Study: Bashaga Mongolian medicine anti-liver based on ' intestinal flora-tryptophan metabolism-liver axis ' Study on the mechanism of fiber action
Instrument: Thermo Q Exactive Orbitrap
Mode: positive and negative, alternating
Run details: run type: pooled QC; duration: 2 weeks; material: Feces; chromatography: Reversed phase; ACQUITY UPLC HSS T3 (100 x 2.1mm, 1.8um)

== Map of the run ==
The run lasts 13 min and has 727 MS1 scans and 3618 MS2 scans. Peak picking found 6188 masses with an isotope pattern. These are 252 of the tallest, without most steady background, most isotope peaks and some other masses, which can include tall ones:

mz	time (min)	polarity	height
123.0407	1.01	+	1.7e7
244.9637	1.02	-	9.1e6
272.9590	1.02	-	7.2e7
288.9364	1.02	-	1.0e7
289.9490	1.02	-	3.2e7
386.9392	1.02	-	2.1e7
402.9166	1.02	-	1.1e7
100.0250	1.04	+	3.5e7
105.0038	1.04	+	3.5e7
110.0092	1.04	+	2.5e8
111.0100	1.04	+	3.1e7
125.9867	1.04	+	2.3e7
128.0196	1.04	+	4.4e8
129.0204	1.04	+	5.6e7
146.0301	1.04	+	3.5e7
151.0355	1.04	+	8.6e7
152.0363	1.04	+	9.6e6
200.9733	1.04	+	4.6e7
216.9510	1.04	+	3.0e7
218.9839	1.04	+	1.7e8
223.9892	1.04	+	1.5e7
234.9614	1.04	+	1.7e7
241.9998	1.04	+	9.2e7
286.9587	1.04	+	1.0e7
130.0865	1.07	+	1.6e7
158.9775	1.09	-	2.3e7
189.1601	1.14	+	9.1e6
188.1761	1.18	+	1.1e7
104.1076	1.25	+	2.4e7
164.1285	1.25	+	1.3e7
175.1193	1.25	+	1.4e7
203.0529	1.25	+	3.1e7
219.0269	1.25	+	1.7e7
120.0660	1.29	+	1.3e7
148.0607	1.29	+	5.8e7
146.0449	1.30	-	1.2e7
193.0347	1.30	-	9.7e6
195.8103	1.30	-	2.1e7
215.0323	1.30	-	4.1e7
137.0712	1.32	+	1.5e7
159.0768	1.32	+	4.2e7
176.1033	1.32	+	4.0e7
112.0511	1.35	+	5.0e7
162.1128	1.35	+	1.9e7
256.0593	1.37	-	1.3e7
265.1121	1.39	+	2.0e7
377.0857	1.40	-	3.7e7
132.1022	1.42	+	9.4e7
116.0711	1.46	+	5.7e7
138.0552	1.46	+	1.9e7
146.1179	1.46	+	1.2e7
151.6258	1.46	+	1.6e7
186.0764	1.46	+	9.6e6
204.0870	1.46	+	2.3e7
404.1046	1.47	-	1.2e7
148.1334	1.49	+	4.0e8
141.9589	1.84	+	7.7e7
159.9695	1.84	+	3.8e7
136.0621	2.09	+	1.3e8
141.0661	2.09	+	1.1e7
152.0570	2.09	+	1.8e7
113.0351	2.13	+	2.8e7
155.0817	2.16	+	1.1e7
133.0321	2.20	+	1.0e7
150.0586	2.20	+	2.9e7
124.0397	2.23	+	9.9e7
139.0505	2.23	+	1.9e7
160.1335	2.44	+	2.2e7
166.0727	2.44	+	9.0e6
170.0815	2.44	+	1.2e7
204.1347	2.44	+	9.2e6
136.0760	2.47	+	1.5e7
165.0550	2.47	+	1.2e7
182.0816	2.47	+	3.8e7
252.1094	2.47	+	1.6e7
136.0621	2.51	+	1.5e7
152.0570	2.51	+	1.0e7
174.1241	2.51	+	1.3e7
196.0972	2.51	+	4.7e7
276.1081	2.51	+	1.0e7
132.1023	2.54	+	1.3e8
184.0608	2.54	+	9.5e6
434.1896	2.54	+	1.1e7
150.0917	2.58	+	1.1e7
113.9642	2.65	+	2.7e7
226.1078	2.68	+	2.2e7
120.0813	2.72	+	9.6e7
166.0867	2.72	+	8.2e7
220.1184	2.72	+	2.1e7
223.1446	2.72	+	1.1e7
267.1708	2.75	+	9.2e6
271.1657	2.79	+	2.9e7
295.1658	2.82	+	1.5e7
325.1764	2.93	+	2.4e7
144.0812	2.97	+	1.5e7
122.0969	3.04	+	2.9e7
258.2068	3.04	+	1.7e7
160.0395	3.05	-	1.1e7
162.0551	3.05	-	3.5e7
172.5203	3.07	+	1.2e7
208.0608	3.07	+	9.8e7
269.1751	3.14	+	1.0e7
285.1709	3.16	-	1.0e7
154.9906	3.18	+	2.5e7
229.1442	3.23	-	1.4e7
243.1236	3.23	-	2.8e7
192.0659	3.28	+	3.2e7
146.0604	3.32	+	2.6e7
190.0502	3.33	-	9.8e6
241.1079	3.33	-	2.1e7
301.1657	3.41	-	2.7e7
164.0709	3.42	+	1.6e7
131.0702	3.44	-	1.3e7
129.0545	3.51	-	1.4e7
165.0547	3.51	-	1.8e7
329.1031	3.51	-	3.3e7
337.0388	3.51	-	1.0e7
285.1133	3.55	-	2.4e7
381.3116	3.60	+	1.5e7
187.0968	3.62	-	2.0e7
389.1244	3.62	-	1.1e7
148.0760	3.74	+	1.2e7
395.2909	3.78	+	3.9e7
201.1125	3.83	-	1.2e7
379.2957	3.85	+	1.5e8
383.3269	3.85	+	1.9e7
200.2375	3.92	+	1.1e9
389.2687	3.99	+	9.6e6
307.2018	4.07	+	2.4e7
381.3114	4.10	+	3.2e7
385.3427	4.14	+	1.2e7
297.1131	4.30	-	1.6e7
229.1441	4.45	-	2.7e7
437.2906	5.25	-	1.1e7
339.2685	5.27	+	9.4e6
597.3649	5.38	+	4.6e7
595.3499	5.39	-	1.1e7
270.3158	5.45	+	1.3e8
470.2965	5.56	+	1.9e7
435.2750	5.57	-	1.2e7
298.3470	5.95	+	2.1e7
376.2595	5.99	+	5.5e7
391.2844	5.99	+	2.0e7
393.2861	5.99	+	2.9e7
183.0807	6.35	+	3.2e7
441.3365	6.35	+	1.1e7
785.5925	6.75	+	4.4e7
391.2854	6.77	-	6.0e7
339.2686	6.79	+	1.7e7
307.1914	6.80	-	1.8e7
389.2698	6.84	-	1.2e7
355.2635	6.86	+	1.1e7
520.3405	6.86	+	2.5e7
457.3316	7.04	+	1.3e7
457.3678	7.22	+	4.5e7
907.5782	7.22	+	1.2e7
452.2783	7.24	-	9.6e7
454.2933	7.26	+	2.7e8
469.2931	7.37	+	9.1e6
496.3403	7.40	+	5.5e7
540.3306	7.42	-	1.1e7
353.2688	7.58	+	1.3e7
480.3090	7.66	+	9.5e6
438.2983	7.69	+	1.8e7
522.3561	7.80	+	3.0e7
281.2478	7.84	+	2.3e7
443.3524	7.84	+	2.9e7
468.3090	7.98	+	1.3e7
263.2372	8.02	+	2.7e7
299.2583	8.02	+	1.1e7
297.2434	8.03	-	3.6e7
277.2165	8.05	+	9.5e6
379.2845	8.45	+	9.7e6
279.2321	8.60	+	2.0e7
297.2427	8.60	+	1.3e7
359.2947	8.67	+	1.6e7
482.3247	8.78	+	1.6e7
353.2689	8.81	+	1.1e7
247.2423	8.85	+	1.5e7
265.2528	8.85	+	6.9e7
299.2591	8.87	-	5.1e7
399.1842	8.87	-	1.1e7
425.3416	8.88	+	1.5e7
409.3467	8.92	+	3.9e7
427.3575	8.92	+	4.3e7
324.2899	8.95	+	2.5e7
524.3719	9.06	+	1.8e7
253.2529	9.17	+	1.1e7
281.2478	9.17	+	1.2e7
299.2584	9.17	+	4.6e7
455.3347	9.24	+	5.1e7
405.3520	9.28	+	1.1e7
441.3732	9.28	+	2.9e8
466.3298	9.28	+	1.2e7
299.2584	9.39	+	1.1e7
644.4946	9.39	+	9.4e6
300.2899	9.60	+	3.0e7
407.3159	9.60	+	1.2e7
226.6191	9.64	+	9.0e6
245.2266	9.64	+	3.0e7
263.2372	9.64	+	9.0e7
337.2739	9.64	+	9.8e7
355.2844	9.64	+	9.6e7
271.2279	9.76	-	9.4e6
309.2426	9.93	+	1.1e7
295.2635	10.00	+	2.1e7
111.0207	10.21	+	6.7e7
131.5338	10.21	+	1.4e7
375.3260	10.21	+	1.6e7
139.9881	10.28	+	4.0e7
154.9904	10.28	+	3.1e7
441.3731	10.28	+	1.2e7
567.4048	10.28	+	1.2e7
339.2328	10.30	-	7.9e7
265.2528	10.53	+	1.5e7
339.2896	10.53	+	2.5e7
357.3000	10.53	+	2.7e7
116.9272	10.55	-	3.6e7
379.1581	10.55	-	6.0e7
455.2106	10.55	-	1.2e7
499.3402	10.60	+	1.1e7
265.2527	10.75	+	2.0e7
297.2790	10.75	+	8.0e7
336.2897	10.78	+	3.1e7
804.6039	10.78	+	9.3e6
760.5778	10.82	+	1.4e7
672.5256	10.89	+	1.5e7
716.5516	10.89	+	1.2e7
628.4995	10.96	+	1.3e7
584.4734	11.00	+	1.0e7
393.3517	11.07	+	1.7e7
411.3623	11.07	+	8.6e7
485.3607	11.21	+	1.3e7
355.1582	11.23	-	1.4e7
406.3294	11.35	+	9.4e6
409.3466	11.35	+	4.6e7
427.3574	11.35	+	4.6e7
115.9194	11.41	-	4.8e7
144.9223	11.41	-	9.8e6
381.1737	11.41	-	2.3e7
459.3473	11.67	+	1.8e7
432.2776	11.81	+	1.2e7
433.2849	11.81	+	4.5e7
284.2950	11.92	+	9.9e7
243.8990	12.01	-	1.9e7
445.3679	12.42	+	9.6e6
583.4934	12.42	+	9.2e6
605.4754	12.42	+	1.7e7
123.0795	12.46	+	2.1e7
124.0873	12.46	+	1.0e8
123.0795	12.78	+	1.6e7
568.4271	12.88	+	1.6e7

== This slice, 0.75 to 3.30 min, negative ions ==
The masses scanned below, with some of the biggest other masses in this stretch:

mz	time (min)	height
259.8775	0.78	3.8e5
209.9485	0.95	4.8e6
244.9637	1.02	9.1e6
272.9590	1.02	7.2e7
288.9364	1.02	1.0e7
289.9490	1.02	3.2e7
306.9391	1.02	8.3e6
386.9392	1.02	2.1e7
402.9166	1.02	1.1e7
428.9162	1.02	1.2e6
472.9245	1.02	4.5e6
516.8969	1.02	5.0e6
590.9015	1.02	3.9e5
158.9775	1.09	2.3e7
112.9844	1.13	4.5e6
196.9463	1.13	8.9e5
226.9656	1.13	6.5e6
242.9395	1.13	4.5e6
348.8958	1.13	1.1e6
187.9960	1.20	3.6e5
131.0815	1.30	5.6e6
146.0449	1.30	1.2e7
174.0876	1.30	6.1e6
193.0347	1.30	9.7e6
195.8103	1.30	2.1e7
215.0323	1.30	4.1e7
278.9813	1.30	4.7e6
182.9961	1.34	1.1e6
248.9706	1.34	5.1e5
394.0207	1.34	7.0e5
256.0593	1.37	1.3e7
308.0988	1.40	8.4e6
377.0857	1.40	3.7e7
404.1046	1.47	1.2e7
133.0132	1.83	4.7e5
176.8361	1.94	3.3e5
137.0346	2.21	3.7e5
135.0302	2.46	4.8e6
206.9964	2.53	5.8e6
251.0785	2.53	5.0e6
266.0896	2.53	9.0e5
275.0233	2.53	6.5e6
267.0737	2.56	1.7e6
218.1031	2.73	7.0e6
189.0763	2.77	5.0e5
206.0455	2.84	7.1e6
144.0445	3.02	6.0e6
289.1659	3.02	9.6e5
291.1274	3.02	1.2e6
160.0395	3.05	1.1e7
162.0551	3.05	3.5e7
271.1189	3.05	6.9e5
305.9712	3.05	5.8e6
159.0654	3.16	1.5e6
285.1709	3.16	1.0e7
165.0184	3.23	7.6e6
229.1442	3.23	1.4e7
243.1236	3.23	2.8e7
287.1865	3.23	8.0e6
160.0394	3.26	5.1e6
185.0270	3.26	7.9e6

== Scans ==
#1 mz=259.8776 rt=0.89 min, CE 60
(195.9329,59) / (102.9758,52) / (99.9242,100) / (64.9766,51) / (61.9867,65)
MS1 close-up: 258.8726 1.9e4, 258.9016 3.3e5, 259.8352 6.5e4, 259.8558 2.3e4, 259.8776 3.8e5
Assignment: Likely inorganic or metal-containing ion.

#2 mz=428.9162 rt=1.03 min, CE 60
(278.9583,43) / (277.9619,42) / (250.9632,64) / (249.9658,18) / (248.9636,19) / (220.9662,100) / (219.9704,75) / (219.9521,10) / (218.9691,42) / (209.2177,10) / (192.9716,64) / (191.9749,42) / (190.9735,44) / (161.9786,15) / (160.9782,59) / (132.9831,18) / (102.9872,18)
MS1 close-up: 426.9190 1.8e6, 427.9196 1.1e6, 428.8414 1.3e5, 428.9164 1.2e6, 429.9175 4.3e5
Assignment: Likely inorganic or metal-containing ion.

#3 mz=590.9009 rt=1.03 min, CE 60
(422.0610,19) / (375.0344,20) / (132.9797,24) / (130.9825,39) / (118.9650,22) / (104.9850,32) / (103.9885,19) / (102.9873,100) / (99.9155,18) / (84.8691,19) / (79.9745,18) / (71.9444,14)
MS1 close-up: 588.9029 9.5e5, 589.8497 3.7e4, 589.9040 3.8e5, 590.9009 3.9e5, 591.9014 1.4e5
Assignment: Likely inorganic or metal-containing ion.

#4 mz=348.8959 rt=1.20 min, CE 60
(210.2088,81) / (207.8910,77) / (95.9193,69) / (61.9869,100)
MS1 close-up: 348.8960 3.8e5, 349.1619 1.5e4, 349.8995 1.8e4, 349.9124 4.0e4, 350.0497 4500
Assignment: Likely inorganic or metal-containing ion.

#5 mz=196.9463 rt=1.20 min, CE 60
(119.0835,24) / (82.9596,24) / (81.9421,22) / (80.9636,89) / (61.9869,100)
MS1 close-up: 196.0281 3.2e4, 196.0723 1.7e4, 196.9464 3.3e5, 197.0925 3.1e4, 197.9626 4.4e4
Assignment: Likely inorganic or metal-containing ion.

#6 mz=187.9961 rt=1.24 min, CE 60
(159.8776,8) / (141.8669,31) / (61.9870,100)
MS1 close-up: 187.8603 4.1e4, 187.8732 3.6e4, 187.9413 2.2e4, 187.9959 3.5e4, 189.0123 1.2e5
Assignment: Likely inorganic or metal-containing ion. The spectrum may be mixed.

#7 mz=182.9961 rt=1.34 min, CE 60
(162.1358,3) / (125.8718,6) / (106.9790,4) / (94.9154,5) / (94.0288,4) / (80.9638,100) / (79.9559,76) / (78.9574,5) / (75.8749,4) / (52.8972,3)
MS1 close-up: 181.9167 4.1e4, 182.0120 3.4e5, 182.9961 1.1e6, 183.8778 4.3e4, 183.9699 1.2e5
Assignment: Likely inorganic or metal-containing ion.

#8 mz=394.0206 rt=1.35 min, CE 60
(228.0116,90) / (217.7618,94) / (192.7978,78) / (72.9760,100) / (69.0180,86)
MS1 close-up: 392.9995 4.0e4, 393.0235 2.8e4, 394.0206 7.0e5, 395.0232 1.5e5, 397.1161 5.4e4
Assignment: Likely inorganic or metal-containing ion.

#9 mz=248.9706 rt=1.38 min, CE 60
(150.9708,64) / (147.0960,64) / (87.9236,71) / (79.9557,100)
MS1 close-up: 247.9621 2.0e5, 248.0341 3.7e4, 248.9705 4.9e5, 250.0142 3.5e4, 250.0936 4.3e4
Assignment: Likely inorganic or metal-containing ion.

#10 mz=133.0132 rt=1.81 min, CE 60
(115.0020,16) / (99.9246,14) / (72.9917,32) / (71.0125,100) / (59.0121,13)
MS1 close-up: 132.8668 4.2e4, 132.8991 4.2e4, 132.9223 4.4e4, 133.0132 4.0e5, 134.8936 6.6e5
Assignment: Ion formula probably C4H5O5-.

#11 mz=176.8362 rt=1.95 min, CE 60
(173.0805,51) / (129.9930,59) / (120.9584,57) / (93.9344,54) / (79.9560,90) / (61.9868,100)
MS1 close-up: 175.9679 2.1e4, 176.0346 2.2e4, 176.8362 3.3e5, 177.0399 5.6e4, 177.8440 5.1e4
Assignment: Likely inorganic or metal-containing ion.

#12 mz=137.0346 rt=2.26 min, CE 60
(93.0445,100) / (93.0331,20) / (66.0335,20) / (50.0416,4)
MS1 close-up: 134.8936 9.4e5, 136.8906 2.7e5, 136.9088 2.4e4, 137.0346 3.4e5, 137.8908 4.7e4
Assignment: Likely formula C6H6N2O2 ([M-H]-, ion C6H5N2O2-).

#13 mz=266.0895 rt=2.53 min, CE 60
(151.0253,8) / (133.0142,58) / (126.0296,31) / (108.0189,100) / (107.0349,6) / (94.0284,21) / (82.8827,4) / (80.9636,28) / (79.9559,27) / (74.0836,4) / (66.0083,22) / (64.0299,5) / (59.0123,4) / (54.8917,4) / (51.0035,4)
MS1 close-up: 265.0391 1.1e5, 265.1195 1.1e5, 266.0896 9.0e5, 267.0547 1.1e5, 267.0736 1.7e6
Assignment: Likely formula C10H13N5O4 ([M-H]-, ion C10H12N5O4-).
Structure candidates for C10H13N5O4 [M-H]-, most likely first:
23% 2'-Deoxyguanosine, N=c1nc(O)c2ncn(C3CC(O)C(CO)O3)c2[nH]1
10% Nc1nc(=O)c2ncn(C3OC(CO)CC3O)c2[nH]1
67% something else
Peak formulas, by exact mass:
107.0349 C3H7O4-

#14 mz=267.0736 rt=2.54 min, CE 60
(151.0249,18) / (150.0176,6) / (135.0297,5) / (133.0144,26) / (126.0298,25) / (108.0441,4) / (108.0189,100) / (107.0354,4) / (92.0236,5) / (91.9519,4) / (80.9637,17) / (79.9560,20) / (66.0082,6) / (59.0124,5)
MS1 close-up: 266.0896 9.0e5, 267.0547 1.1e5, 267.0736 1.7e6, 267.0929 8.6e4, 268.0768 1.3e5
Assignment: Likely formula C10H12N4O5 ([M-H]-, ion C10H11N4O5-).
Structure candidates for C10H12N4O5 [M-H]-, most likely first:
7% O=c1[nH]c(=O)c2ncn(C3CC(O)C(CO)O3)c2[nH]1
4% xanthosine, O=c1nc(O)c2c(ncn2C2CC(O)C(CO)O2)[nH]1
3% O=c1[nH]c(=O)n2c3c1ncn3C(CO)OC(CO)C2
86% something else
Peak formulas, by exact mass:
133.0144 C4H5O5-
107.0354 C3H7O4-

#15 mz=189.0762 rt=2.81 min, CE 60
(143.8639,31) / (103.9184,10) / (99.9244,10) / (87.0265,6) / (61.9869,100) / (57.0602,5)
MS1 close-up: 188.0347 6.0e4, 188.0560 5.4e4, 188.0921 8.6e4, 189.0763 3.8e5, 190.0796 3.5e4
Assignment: Likely inorganic or metal-containing ion.

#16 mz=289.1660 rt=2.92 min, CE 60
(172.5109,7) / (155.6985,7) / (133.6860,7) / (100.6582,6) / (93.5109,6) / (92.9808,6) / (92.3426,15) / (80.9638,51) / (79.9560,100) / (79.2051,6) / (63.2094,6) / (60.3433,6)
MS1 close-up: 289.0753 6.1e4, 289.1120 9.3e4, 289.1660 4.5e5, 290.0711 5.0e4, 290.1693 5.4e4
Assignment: Ion formula probably C14H25O6-. Much of the strong signal is not assigned to this ion.

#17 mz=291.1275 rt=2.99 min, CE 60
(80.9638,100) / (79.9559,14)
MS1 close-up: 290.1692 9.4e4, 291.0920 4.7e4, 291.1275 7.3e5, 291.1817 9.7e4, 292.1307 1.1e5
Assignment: Ion formula probably C13H23O5S-.

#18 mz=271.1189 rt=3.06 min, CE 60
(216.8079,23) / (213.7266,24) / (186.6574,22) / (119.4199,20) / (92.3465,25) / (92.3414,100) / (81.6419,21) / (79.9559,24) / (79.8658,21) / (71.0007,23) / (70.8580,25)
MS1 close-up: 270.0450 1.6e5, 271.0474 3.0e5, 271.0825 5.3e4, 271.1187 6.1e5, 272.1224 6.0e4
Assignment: Ion formula probably C13H19O6-. Much of the strong signal is not assigned to this ion.

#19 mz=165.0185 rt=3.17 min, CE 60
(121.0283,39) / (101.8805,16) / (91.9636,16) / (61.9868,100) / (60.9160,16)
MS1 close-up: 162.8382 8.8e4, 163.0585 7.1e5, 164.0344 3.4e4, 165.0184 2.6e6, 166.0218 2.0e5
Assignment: Likely inorganic or metal-containing ion.

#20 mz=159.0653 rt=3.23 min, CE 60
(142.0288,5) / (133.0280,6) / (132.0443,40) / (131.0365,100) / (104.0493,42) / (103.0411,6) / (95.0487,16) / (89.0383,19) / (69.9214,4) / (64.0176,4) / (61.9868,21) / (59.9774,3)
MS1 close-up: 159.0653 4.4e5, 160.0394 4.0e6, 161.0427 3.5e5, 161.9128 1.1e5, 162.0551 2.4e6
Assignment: Precursor loses CH2O2 + H2O to 95.0487. Low-mass fragments fit 103.0411 C4H7O3-. No confident formula. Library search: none.

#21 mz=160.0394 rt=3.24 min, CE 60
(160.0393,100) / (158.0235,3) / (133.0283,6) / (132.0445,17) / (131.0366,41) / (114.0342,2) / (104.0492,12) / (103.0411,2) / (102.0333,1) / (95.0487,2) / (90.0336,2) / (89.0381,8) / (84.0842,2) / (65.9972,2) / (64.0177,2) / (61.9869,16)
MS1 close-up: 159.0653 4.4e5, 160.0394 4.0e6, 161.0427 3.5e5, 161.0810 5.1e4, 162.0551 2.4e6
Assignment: Precursor loses HCN to 133.0283, CO to 132.0445. Low-mass fragments fit 103.0411 C4H7O3-. No confident formula. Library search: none.

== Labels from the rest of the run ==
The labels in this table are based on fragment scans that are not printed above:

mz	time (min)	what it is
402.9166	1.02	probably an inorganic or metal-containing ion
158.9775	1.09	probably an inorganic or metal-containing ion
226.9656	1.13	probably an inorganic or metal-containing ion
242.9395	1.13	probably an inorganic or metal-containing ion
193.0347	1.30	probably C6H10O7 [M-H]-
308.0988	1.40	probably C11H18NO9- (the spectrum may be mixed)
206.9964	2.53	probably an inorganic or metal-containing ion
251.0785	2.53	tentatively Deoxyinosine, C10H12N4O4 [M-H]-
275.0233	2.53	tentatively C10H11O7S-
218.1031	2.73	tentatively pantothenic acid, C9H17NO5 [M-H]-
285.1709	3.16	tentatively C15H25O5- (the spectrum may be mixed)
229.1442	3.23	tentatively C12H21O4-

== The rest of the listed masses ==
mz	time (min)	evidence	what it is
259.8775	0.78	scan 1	probably an inorganic or metal-containing ion
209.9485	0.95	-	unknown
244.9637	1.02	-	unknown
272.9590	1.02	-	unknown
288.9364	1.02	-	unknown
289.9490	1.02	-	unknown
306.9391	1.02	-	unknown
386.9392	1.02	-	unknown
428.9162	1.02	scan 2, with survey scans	probably an isotope peak of 426.9189
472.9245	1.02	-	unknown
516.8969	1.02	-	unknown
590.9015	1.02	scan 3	probably an inorganic or metal-containing ion
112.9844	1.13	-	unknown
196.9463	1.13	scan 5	probably an inorganic or metal-containing ion
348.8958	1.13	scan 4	probably an inorganic or metal-containing ion
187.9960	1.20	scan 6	probably an inorganic or metal-containing ion
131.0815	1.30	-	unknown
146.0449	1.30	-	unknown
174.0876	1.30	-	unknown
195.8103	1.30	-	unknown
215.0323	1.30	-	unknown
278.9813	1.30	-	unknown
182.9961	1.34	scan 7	probably an inorganic or metal-containing ion
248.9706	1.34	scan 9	probably an inorganic or metal-containing ion
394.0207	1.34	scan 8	probably an inorganic or metal-containing ion
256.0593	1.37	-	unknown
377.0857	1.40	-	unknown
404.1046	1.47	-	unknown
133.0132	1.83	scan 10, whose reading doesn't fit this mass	unknown
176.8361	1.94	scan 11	probably an inorganic or metal-containing ion
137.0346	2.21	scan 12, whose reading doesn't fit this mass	unknown
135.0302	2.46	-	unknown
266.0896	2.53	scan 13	probably C10H13N5O4 [M-H]-
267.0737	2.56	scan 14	probably C10H12N4O5 [M-H]-
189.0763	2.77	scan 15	probably an inorganic or metal-containing ion
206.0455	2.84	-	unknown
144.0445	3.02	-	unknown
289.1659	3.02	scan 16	tentatively C14H25O6- (the spectrum may be mixed)
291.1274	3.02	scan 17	tentatively C13H23O5S-
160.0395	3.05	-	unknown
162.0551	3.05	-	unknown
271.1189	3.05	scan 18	tentatively C13H19O6- (the spectrum may be mixed)
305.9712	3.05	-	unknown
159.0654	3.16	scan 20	unknown
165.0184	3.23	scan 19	probably an inorganic or metal-containing ion
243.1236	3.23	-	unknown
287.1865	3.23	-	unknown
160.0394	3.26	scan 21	unknown
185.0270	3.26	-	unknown